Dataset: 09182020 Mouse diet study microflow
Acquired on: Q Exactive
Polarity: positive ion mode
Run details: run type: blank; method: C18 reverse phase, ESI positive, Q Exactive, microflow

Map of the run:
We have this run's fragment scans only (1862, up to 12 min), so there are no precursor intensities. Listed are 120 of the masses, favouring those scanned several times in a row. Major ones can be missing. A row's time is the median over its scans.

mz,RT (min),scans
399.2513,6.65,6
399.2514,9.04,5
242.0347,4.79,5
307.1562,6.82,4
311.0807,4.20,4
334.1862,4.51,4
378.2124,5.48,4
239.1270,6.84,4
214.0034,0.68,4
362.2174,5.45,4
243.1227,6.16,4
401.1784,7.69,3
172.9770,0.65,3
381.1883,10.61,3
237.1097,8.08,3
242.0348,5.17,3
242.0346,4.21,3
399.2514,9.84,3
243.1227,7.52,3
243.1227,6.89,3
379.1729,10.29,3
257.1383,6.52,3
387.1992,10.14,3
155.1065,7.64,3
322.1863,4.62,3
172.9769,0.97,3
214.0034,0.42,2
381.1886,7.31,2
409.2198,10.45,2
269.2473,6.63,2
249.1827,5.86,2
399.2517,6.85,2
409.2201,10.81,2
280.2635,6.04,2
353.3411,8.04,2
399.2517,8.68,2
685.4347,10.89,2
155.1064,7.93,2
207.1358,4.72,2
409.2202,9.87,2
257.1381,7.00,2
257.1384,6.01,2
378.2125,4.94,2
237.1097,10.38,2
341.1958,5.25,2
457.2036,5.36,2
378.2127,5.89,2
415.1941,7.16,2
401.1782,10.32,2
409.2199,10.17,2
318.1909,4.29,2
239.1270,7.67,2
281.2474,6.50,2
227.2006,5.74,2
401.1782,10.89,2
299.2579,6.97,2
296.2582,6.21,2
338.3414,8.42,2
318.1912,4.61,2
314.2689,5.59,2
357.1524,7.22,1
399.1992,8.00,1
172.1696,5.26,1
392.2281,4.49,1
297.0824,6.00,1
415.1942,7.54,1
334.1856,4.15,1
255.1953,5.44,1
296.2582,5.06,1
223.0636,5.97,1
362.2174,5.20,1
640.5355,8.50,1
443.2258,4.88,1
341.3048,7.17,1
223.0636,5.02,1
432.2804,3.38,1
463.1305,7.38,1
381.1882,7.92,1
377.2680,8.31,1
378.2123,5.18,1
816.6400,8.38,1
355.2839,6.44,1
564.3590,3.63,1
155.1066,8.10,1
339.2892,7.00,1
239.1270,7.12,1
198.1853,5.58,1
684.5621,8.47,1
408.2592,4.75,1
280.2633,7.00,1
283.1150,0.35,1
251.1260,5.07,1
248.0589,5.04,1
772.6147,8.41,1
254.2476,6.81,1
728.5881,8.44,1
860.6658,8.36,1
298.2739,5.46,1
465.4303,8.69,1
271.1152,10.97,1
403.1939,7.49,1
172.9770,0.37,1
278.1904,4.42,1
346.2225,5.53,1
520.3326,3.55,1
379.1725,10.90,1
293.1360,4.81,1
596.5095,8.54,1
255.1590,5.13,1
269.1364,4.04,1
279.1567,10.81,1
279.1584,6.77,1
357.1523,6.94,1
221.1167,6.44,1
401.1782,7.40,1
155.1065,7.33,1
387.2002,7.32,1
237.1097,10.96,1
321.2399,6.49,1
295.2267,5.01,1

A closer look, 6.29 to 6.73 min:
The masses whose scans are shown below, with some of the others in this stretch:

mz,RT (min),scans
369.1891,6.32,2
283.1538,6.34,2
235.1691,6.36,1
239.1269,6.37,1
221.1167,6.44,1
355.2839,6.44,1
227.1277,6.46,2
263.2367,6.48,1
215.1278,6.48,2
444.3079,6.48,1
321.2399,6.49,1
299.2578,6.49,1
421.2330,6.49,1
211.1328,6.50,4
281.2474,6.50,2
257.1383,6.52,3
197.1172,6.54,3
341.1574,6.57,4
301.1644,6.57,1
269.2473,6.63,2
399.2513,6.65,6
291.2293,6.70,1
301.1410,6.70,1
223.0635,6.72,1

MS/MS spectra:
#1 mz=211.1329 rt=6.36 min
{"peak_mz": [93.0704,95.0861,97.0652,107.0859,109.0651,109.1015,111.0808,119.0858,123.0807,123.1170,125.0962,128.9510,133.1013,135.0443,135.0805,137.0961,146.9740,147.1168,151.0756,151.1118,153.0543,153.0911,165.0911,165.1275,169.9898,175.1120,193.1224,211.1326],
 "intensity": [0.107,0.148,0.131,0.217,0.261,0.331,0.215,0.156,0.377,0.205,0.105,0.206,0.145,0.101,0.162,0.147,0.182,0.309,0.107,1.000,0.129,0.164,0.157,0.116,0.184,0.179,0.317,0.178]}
The ion is C12H19O3+. Confidence 1.00.
Peak formulas, by exact mass: 211.1326: C12H19O3+ (precursor) | 193.1224: C12H17O2+ loss of H2O | 175.1120: C12H15O+ loss of 2 H2O | 165.1275: C11H17O+ loss of CH2O2 | 165.0911: C10H13O2+ loss of C2H6O | 153.0911: C9H13O2+ loss of C3H6O | 153.0543: C8H9O3+ loss of C4H10 | 151.1118: C10H15O+ loss of C2H4O2 | 151.0756: C9H11O2+ loss of C3H8O | 147.1168: C11H15+ loss of CH2O2 + H2O | 135.0805: C9H11O+ loss of C3H8O2 | 133.1013: C10H13+ loss of C2H6O3 | 125.0962: C8H13O+ loss of C4H6O2 | 119.0858: C9H11+ loss of C3H8O3 | 111.0808: C7H11O+ | 109.1015: C8H13+ | 109.0651: C7H9O+ | 107.0859: C8H11+ | 97.0652: C6H9O+ | 95.0861: C7H11+ | 93.0704: C7H9+

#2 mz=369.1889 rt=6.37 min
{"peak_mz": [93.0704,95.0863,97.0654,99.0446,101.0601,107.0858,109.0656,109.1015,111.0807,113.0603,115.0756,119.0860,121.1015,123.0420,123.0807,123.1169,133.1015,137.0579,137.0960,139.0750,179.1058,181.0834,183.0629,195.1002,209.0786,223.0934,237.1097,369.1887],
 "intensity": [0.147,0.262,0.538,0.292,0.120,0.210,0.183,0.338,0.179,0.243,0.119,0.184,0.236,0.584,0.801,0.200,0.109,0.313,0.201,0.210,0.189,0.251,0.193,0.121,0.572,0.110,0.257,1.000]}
Ion formula probably C17H30NaO7+. This scan alone may not settle the call. Confidence 0.69.
Peak formulas, by exact mass: 369.1887: C17H30NaO7+ (precursor) | 237.1097: C11H18NaO4+ | 209.0786: C9H14NaO4+ | 195.1002: C9H16NaO3+ | 183.0629: C7H12NaO4+ | 181.0834: C8H14NaO3+ | 179.1058: C9H16NaO2+ | 139.0750: C8H11O2+ | 133.1015: C10H13+ | 119.0860: C9H11+ | 115.0756: C6H11O2+ | 113.0603: C6H9O2+ | 111.0807: C7H11O+ | 109.1015: C8H13+ | 109.0656: C7H9O+ | 107.0858: C8H11+ | 101.0601: C5H9O2+ | 99.0446: C5H7O2+ | 97.0654: C6H9O+ | 95.0863: C7H11+ | 93.0704: C7H9+

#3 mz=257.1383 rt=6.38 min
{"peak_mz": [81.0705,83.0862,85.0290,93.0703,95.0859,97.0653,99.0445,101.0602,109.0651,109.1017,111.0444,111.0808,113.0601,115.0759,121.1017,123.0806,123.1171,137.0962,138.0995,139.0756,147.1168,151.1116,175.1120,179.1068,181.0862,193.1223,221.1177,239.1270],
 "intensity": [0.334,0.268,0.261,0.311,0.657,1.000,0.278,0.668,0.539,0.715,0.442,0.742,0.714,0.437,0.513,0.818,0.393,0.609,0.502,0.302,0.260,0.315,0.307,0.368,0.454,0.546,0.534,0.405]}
C13H21O5+; most likely C13H20O5 as [M+H]+. No structure assigned. Confidence 0.83.
Peak formulas, by exact mass: 221.1177: C13H17O3+ loss of 2 H2O | 193.1223: C12H17O2+ loss of CH2O2 + H2O | 181.0862: C10H13O3+ loss of C3H8O2 | 179.1068: C11H15O2+ loss of C2H6O3 | 175.1120: C12H15O+ | 151.1116: C10H15O+ | 147.1168: C11H15+ | 139.0756: C8H11O2+ | 115.0759: C6H11O2+ | 113.0601: C6H9O2+ | 111.0808: C7H11O+ | 111.0444: C6H7O2+ | 109.1017: C8H13+ | 109.0651: C7H9O+ | 101.0602: C5H9O2+ | 99.0445: C5H7O2+ | 97.0653: C6H9O+ | 95.0859: C7H11+ | 93.0703: C7H9+ | 85.0290: C4H5O2+ | 83.0862: C6H11+ | 81.0705: C6H9+

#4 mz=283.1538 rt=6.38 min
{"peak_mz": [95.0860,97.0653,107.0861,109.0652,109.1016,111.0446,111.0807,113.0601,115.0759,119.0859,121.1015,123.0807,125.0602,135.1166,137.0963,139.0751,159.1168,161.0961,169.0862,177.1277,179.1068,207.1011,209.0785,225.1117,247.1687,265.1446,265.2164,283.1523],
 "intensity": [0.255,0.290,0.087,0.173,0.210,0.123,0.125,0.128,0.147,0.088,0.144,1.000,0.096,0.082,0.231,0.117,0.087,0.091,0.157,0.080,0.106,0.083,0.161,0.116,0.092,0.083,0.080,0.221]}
C15H23O5+; most likely C15H22O5 as [M+H]+. No structure assigned. Confidence 0.77.
Structure candidates for C15H22O5 [M+H]+, most likely first: artemisinin, CC1CCC2C(C)C(=O)OC3OC4(C)CCC1C32OO4: 0.35 | CC(C=CC1(O)C2(C)COC1(C)CC(O)C2)=CC(=O)O: 0.09 | CC1CCC23OOC(C)(O2)C2OC3(C1)C(C)C(=O)C2C: 0.05 | not listed: 0.51
Peak formulas, by exact mass: 283.1523: C15H23O5+ (precursor) | 265.1446: C15H21O4+ loss of H2O | 179.1068: C11H15O2+ | 177.1277: C12H17O+ | 169.0862: C9H13O3+ | 161.0961: C11H13O+ | 159.1168: C12H15+ | 139.0751: C8H11O2+ | 135.1166: C10H15+ | 125.0602: C7H9O2+ | 119.0859: C9H11+ | 115.0759: C6H11O2+ | 113.0601: C6H9O2+ | 111.0807: C7H11O+ | 111.0446: C6H7O2+ | 109.1016: C8H13+ | 109.0652: C7H9O+ | 107.0861: C8H11+ | 97.0653: C6H9O+ | 95.0860: C7H11+

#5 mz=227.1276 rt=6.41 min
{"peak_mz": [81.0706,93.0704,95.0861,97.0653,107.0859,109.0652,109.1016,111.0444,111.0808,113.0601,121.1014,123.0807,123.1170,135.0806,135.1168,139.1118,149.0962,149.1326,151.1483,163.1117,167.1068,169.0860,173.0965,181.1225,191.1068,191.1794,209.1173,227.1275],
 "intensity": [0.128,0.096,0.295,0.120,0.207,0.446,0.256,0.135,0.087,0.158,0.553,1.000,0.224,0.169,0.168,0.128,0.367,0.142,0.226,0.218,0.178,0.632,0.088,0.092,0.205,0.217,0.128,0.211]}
C12H19O4+; most likely C12H18O4 as [M+H]+. No structure assigned. Confidence 0.75.
Peak formulas, by exact mass: 227.1275: C12H19O4+ (precursor) | 209.1173: C12H17O3+ loss of H2O | 191.1068: C12H15O2+ loss of 2 H2O | 181.1225: C11H17O2+ loss of CH2O2 | 173.0965: C12H13O+ loss of 3 H2O | 169.0860: C9H13O3+ loss of C3H6O | 167.1068: C10H15O2+ loss of C2H4O2 | 163.1117: C11H15O+ loss of CH2O2 + H2O | 149.1326: C11H17+ loss of CH2O4 | 149.0962: C10H13O+ loss of C2H6O3 | 139.1118: C9H15O+ loss of C3H4O3 | 135.1168: C10H15+ loss of C2H4O4 | 135.0806: C9H11O+ loss of C3H8O3 | 113.0601: C6H9O2+ | 111.0808: C7H11O+ | 111.0444: C6H7O2+ | 109.1016: C8H13+ | 109.0652: C7H9O+ | 107.0859: C8H11+ | 97.0653: C6H9O+ | 95.0861: C7H11+ | 93.0704: C7H9+ | 81.0706: C6H9+

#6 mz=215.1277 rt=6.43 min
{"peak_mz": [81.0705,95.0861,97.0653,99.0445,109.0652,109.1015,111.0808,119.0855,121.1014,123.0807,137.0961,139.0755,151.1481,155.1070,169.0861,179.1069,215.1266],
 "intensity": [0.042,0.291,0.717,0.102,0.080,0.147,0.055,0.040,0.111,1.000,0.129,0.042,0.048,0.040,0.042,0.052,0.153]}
The ion is C11H19O4+. Confidence 0.96.
Peak formulas, by exact mass: 215.1266: C11H19O4+ (precursor) | 179.1069: C11H15O2+ loss of 2 H2O | 169.0861: C9H13O3+ loss of C2H6O | 155.1070: C9H15O2+ loss of C2H4O2 | 139.0755: C8H11O2+ loss of C3H8O2 | 119.0855: C9H11+ | 111.0808: C7H11O+ | 109.1015: C8H13+ | 109.0652: C7H9O+ | 99.0445: C5H7O2+ | 97.0653: C6H9O+ | 95.0861: C7H11+ | 81.0705: C6H9+

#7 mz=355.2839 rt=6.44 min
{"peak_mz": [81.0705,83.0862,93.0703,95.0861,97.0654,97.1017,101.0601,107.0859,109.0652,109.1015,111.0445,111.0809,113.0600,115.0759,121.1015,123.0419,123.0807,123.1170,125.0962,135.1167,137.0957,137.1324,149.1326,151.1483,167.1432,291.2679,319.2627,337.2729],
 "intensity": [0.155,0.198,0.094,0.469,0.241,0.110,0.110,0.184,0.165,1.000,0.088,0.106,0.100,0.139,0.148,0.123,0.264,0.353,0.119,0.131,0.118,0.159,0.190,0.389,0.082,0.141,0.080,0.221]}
C21H39O4+; most likely C21H38O4 as [M+H]+. No structure assigned. Confidence 0.79.
Peak formulas, by exact mass: 167.1432: C11H19O+ | 151.1483: C11H19+ | 149.1326: C11H17+ | 137.1324: C10H17+ | 135.1167: C10H15+ | 125.0962: C8H13O+ | 115.0759: C6H11O2+ | 113.0600: C6H9O2+ | 111.0809: C7H11O+ | 111.0445: C6H7O2+ | 109.1015: C8H13+ | 109.0652: C7H9O+ | 107.0859: C8H11+ | 101.0601: C5H9O2+ | 97.1017: C7H13+ | 97.0654: C6H9O+ | 95.0861: C7H11+ | 93.0703: C7H9+ | 83.0862: C6H11+ | 81.0705: C6H9+

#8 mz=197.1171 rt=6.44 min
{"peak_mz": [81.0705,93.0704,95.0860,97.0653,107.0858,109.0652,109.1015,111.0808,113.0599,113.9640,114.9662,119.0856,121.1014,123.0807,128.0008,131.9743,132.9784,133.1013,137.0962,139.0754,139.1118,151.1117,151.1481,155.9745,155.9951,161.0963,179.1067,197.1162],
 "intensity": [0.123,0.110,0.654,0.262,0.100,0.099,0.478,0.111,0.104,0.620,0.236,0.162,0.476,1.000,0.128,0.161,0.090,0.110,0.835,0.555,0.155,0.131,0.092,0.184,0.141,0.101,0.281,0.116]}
The ion is C11H17O3+. Confidence 1.00.
Peak formulas, by exact mass: 197.1162: C11H17O3+ (precursor) | 179.1067: C11H15O2+ loss of H2O | 161.0963: C11H13O+ loss of 2 H2O | 151.1117: C10H15O+ loss of CH2O2 | 139.1118: C9H15O+ loss of C2H2O2 | 139.0754: C8H11O2+ loss of C3H6O | 133.1013: C10H13+ loss of CH2O2 + H2O | 119.0856: C9H11+ loss of C2H6O3 | 113.0599: C6H9O2+ loss of C5H8O | 111.0808: C7H11O+ loss of C4H6O2 | 109.1015: C8H13+ loss of C3H4O3 | 109.0652: C7H9O+ loss of C4H8O2 | 107.0858: C8H11+ loss of C3H6O3 | 97.0653: C6H9O+ | 95.0860: C7H11+ | 93.0704: C7H9+ | 81.0705: C6H9+

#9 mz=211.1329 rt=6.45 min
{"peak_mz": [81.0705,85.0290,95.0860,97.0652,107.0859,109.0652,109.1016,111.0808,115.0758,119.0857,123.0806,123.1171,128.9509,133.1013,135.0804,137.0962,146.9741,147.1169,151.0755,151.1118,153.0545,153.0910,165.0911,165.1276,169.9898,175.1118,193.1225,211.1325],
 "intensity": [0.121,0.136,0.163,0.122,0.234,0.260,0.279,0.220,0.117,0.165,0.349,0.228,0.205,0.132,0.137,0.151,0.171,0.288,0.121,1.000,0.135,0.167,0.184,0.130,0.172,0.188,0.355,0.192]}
The ion is C12H19O3+. Confidence 1.00.
Peak formulas, by exact mass: 211.1325: C12H19O3+ (precursor) | 193.1225: C12H17O2+ loss of H2O | 175.1118: C12H15O+ loss of 2 H2O | 165.1276: C11H17O+ loss of CH2O2 | 165.0911: C10H13O2+ loss of C2H6O | 153.0910: C9H13O2+ loss of C3H6O | 153.0545: C8H9O3+ loss of C4H10 | 151.1118: C10H15O+ loss of C2H4O2 | 151.0755: C9H11O2+ loss of C3H8O | 147.1169: C11H15+ loss of CH2O2 + H2O | 135.0804: C9H11O+ loss of C3H8O2 | 133.1013: C10H13+ loss of C2H6O3 | 119.0857: C9H11+ loss of C3H8O3 | 115.0758: C6H11O2+ loss of C6H8O | 111.0808: C7H11O+ | 109.1016: C8H13+ | 109.0652: C7H9O+ | 107.0859: C8H11+ | 97.0652: C6H9O+ | 95.0860: C7H11+ | 85.0290: C4H5O2+ | 81.0705: C6H9+

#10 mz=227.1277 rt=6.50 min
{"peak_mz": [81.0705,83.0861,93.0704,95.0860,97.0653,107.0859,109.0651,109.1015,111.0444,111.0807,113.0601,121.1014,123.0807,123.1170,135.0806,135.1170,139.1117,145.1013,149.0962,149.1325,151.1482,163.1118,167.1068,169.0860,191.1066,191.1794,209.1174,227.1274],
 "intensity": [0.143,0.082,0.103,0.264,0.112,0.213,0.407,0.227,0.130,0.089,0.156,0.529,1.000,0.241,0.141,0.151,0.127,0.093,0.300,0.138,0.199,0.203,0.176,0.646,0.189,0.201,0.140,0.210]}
C12H19O4+; most likely C12H18O4 as [M+H]+. No structure assigned. Confidence 0.75.
Peak formulas, by exact mass: 227.1274: C12H19O4+ (precursor) | 209.1174: C12H17O3+ loss of H2O | 191.1066: C12H15O2+ loss of 2 H2O | 169.0860: C9H13O3+ loss of C3H6O | 167.1068: C10H15O2+ loss of C2H4O2 | 163.1118: C11H15O+ loss of CH2O2 + H2O | 149.1325: C11H17+ loss of CH2O4 | 149.0962: C10H13O+ loss of C2H6O3 | 145.1013: C11H13+ | 139.1117: C9H15O+ loss of C3H4O3 | 135.1170: C10H15+ loss of C2H4O4 | 135.0806: C9H11O+ loss of C3H8O3 | 113.0601: C6H9O2+ | 111.0807: C7H11O+ | 111.0444: C6H7O2+ | 109.1015: C8H13+ | 109.0651: C7H9O+ | 107.0859: C8H11+ | 97.0653: C6H9O+ | 95.0860: C7H11+ | 93.0704: C7H9+ | 83.0861: C6H11+ | 81.0705: C6H9+

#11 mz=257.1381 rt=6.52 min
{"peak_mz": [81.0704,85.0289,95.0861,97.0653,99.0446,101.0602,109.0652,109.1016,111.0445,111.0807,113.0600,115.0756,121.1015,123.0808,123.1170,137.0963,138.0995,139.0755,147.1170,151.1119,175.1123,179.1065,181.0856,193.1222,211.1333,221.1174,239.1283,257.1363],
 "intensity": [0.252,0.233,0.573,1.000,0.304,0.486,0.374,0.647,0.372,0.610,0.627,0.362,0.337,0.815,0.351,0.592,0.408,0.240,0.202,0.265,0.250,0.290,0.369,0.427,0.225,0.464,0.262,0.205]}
C13H21O5+; most likely C13H20O5 as [M+H]+. No structure assigned. Confidence 0.83.
Peak formulas, by exact mass: 257.1363: C13H21O5+ (precursor) | 239.1283: C13H19O4+ loss of H2O | 221.1174: C13H17O3+ loss of 2 H2O | 211.1333: C12H19O3+ loss of CH2O2 | 193.1222: C12H17O2+ loss of CH2O2 + H2O | 179.1065: C11H15O2+ loss of C2H6O3 | 175.1123: C12H15O+ | 151.1119: C10H15O+ | 147.1170: C11H15+ | 139.0755: C8H11O2+ | 115.0756: C6H11O2+ | 113.0600: C6H9O2+ | 111.0807: C7H11O+ | 111.0445: C6H7O2+ | 109.1016: C8H13+ | 109.0652: C7H9O+ | 101.0602: C5H9O2+ | 99.0446: C5H7O2+ | 97.0653: C6H9O+ | 95.0861: C7H11+ | 85.0289: C4H5O2+ | 81.0704: C6H9+

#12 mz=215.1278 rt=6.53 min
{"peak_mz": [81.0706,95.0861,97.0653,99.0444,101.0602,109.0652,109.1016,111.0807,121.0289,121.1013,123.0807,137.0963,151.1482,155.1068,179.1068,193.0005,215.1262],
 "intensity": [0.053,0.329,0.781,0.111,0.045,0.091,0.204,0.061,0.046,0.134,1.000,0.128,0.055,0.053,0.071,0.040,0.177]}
The ion is C11H19O4+. Confidence 0.96.
Peak formulas, by exact mass: 215.1262: C11H19O4+ (precursor) | 179.1068: C11H15O2+ loss of 2 H2O | 155.1068: C9H15O2+ loss of C2H4O2 | 111.0807: C7H11O+ | 109.1016: C8H13+ | 109.0652: C7H9O+ | 101.0602: C5H9O2+ | 99.0444: C5H7O2+ | 97.0653: C6H9O+ | 95.0861: C7H11+ | 81.0706: C6H9+

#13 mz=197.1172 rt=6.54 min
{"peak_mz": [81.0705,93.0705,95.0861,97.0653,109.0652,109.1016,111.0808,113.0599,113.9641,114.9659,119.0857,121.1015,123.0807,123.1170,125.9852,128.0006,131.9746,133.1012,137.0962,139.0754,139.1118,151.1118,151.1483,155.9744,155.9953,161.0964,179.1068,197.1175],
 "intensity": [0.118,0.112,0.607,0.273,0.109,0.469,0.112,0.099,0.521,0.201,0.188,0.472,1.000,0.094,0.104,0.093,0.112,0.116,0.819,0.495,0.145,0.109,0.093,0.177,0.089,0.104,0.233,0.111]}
The ion is C11H17O3+. Confidence 1.00.
Peak formulas, by exact mass: 197.1175: C11H17O3+ (precursor) | 179.1068: C11H15O2+ loss of H2O | 161.0964: C11H13O+ loss of 2 H2O | 151.1118: C10H15O+ loss of CH2O2 | 139.1118: C9H15O+ loss of C2H2O2 | 139.0754: C8H11O2+ loss of C3H6O | 133.1012: C10H13+ loss of CH2O2 + H2O | 119.0857: C9H11+ loss of C2H6O3 | 113.0599: C6H9O2+ loss of C5H8O | 111.0808: C7H11O+ loss of C4H6O2 | 109.1016: C8H13+ loss of C3H4O3 | 109.0652: C7H9O+ loss of C4H8O2 | 97.0653: C6H9O+ | 95.0861: C7H11+ | 93.0705: C7H9+ | 81.0705: C6H9+

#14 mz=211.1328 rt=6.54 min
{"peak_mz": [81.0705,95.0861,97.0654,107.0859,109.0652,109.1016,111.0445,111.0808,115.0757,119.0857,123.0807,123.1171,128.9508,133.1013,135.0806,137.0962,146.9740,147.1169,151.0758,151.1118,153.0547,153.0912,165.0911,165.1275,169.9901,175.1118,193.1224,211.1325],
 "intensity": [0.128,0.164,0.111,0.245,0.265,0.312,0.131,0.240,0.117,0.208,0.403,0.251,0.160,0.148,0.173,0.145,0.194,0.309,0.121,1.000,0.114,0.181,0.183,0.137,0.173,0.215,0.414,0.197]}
The ion is C12H19O3+. Confidence 1.00.
Peak formulas, by exact mass: 211.1325: C12H19O3+ (precursor) | 193.1224: C12H17O2+ loss of H2O | 175.1118: C12H15O+ loss of 2 H2O | 165.1275: C11H17O+ loss of CH2O2 | 165.0911: C10H13O2+ loss of C2H6O | 153.0912: C9H13O2+ loss of C3H6O | 153.0547: C8H9O3+ loss of C4H10 | 151.1118: C10H15O+ loss of C2H4O2 | 151.0758: C9H11O2+ loss of C3H8O | 147.1169: C11H15+ loss of CH2O2 + H2O | 135.0806: C9H11O+ loss of C3H8O2 | 133.1013: C10H13+ loss of C2H6O3 | 119.0857: C9H11+ loss of C3H8O3 | 115.0757: C6H11O2+ loss of C6H8O | 111.0808: C7H11O+ | 111.0445: C6H7O2+ | 109.1016: C8H13+ | 109.0652: C7H9O+ | 107.0859: C8H11+ | 97.0654: C6H9O+ | 95.0861: C7H11+ | 81.0705: C6H9+

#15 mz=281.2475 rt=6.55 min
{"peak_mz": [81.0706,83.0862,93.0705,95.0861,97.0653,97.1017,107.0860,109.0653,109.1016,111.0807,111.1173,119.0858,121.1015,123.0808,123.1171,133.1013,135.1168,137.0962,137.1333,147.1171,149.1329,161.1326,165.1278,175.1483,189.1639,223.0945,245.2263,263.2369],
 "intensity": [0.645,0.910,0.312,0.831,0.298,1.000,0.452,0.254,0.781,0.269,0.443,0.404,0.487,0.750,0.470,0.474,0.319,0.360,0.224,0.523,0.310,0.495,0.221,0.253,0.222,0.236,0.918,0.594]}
C18H32O2, [M+H]+: FA 18:2 or an isomer (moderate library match). Double-bond position and branching are not determined. Belongs to fatty acid.
Peak formulas, by exact mass: 245.2263: C18H29+ loss of 2 H2O | 165.1278: C11H17O+ | 149.1329: C11H17+ | 147.1171: C11H15+ | 137.1333: C10H17+ | 135.1168: C10H15+ | 133.1013: C10H13+ | 119.0858: C9H11+ | 111.1173: C8H15+ | 111.0807: C7H11O+ | 109.1016: C8H13+ | 107.0860: C8H11+ | 97.1017: C7H13+ | 97.0653: C6H9O+ | 95.0861: C7H11+ | 93.0705: C7H9+ | 83.0862: C6H11+ | 81.0706: C6H9+

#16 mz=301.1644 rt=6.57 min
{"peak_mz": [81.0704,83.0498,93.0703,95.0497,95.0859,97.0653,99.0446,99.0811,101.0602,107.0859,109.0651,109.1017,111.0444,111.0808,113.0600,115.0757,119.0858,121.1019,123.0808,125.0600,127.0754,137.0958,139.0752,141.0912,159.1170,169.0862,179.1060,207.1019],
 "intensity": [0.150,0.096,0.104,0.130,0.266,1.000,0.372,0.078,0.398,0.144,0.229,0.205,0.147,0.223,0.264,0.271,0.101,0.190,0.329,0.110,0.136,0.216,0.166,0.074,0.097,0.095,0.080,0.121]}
The ion is C15H25O6+. Confidence 0.92.
Peak formulas, by exact mass: 207.1019: C12H15O3+ | 169.0862: C9H13O3+ | 159.1170: C12H15+ | 141.0912: C8H13O2+ | 139.0752: C8H11O2+ | 127.0754: C7H11O2+ | 125.0600: C7H9O2+ | 119.0858: C9H11+ | 115.0757: C6H11O2+ | 113.0600: C6H9O2+ | 111.0808: C7H11O+ | 111.0444: C6H7O2+ | 109.1017: C8H13+ | 109.0651: C7H9O+ | 107.0859: C8H11+ | 101.0602: C5H9O2+ | 99.0811: C6H11O+ | 99.0446: C5H7O2+ | 97.0653: C6H9O+ | 95.0859: C7H11+ | 95.0497: C6H7O+ | 93.0703: C7H9+ | 83.0498: C5H7O+ | 81.0704: C6H9+

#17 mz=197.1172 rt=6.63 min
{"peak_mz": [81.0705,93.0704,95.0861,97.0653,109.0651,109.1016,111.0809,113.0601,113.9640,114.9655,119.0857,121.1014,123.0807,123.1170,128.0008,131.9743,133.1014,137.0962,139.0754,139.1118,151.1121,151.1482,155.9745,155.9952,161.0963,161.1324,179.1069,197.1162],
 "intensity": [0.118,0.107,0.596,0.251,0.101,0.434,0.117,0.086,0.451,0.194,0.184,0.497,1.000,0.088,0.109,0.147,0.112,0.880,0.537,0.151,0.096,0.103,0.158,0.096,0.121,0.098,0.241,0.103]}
The ion is C11H17O3+. Confidence 1.00.
Peak formulas, by exact mass: 197.1162: C11H17O3+ (precursor) | 179.1069: C11H15O2+ loss of H2O | 161.0963: C11H13O+ loss of 2 H2O | 151.1121: C10H15O+ loss of CH2O2 | 139.1118: C9H15O+ loss of C2H2O2 | 139.0754: C8H11O2+ loss of C3H6O | 133.1014: C10H13+ loss of CH2O2 + H2O | 119.0857: C9H11+ loss of C2H6O3 | 113.0601: C6H9O2+ loss of C5H8O | 111.0809: C7H11O+ loss of C4H6O2 | 109.1016: C8H13+ loss of C3H4O3 | 109.0651: C7H9O+ loss of C4H8O2 | 97.0653: C6H9O+ | 95.0861: C7H11+ | 93.0704: C7H9+ | 81.0705: C6H9+

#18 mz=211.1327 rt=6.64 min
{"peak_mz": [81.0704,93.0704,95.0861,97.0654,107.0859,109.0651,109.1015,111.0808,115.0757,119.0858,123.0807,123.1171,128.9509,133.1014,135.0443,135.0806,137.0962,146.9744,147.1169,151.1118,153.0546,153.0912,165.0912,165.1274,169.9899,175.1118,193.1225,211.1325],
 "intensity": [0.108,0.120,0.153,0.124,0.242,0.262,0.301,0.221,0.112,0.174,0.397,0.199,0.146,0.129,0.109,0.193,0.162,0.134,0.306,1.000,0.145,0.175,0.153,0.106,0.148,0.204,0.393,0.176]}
The ion is C12H19O3+. Confidence 1.00.
Peak formulas, by exact mass: 211.1325: C12H19O3+ (precursor) | 193.1225: C12H17O2+ loss of H2O | 175.1118: C12H15O+ loss of 2 H2O | 165.1274: C11H17O+ loss of CH2O2 | 165.0912: C10H13O2+ loss of C2H6O | 153.0912: C9H13O2+ loss of C3H6O | 153.0546: C8H9O3+ loss of C4H10 | 151.1118: C10H15O+ loss of C2H4O2 | 147.1169: C11H15+ loss of CH2O2 + H2O | 135.0806: C9H11O+ loss of C3H8O2 | 133.1014: C10H13+ loss of C2H6O3 | 119.0858: C9H11+ loss of C3H8O3 | 115.0757: C6H11O2+ loss of C6H8O | 111.0808: C7H11O+ | 109.1015: C8H13+ | 109.0651: C7H9O+ | 107.0859: C8H11+ | 97.0654: C6H9O+ | 95.0861: C7H11+ | 93.0704: C7H9+ | 81.0704: C6H9+

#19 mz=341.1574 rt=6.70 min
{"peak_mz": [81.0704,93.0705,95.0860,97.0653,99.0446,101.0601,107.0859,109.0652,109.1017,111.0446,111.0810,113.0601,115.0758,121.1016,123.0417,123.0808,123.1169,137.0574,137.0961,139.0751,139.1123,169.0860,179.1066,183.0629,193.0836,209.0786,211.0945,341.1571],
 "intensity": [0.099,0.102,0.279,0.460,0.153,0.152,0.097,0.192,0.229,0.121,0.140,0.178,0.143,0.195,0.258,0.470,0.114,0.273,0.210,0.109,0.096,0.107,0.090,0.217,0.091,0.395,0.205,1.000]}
The ion is C15H26NaO7+. Another ion of the same compound would help confirm this. Confidence 0.91.
Peak formulas, by exact mass: 341.1571: C15H26NaO7+ (precursor) | 211.0945: C9H16NaO4+ | 209.0786: C9H14NaO4+ | 193.0836: C9H14NaO3+ | 183.0629: C7H12NaO4+ | 179.1066: C11H15O2+ | 169.0860: C9H13O3+ | 139.1123: C9H15O+ | 139.0751: C8H11O2+ | 115.0758: C6H11O2+ | 113.0601: C6H9O2+ | 111.0810: C7H11O+ | 111.0446: C6H7O2+ | 109.1017: C8H13+ | 109.0652: C7H9O+ | 107.0859: C8H11+ | 101.0601: C5H9O2+ | 99.0446: C5H7O2+ | 97.0653: C6H9O+ | 95.0860: C7H11+ | 93.0705: C7H9+ | 81.0704: C6H9+

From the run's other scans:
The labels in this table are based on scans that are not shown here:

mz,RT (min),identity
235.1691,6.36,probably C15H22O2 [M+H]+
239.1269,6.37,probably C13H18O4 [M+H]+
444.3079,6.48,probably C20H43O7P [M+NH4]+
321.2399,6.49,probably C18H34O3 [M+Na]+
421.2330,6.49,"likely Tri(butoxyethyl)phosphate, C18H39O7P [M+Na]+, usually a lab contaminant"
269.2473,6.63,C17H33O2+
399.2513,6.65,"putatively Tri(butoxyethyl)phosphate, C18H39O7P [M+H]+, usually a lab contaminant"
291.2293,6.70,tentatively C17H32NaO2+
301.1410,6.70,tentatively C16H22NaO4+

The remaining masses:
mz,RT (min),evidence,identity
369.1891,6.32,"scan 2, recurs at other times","tentatively C17H30NaO7+ (perhaps background, or a peak's tail)"
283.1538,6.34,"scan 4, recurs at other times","probably C15H22O5 [M+H]+ (perhaps background, or a peak's tail)"
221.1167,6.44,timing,probably [M+H-2H2O]+ of the molecule that gives 257.1383 (C13H20O5)
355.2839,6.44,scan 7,probably C21H38O4 [M+H]+
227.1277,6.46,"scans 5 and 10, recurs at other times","probably C12H18O4 [M+H]+ (perhaps background, or a peak's tail)"
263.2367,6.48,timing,probably [M+H-H2O]+ of the molecule that gives 281.2474 (tentatively FA 18:2 or an isomer)
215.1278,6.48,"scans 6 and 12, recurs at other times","C11H19O4+ (perhaps background, or a peak's tail)"
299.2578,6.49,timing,probably [M+H]+ of the molecule that gives 321.2399 (C18H34O3)
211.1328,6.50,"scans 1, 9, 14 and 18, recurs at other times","C12H19O3+ (perhaps background, or a peak's tail)"
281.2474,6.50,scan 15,"tentatively FA 18:2 or an isomer, C18H32O2 [M+H]+"
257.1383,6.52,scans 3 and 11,probably C13H20O5 [M+H]+
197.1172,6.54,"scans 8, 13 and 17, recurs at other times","C11H17O3+ (perhaps background, or a peak's tail)"
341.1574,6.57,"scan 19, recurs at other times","probably C15H26NaO7+ (perhaps background, or a peak's tail)"
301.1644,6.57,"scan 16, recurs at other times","C15H25O6+ (perhaps background, or a peak's tail)"
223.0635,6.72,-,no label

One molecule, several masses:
- At 6.49 min, 2 masses probably come from one molecule, C18H34O3: 321.2399 [M+Na]+ and 299.2578 [M+H]+.
- At 6.50 min, 2 masses probably come from one molecule, tentatively FA 18:2 or an isomer (C18H32O2): 281.2474 [M+H]+ and 263.2367 [M+H-H2O]+.
- At 6.52 min, 2 masses probably come from one molecule, C13H20O5: 257.1383 [M+H]+ and 221.1167 [M+H-2H2O]+.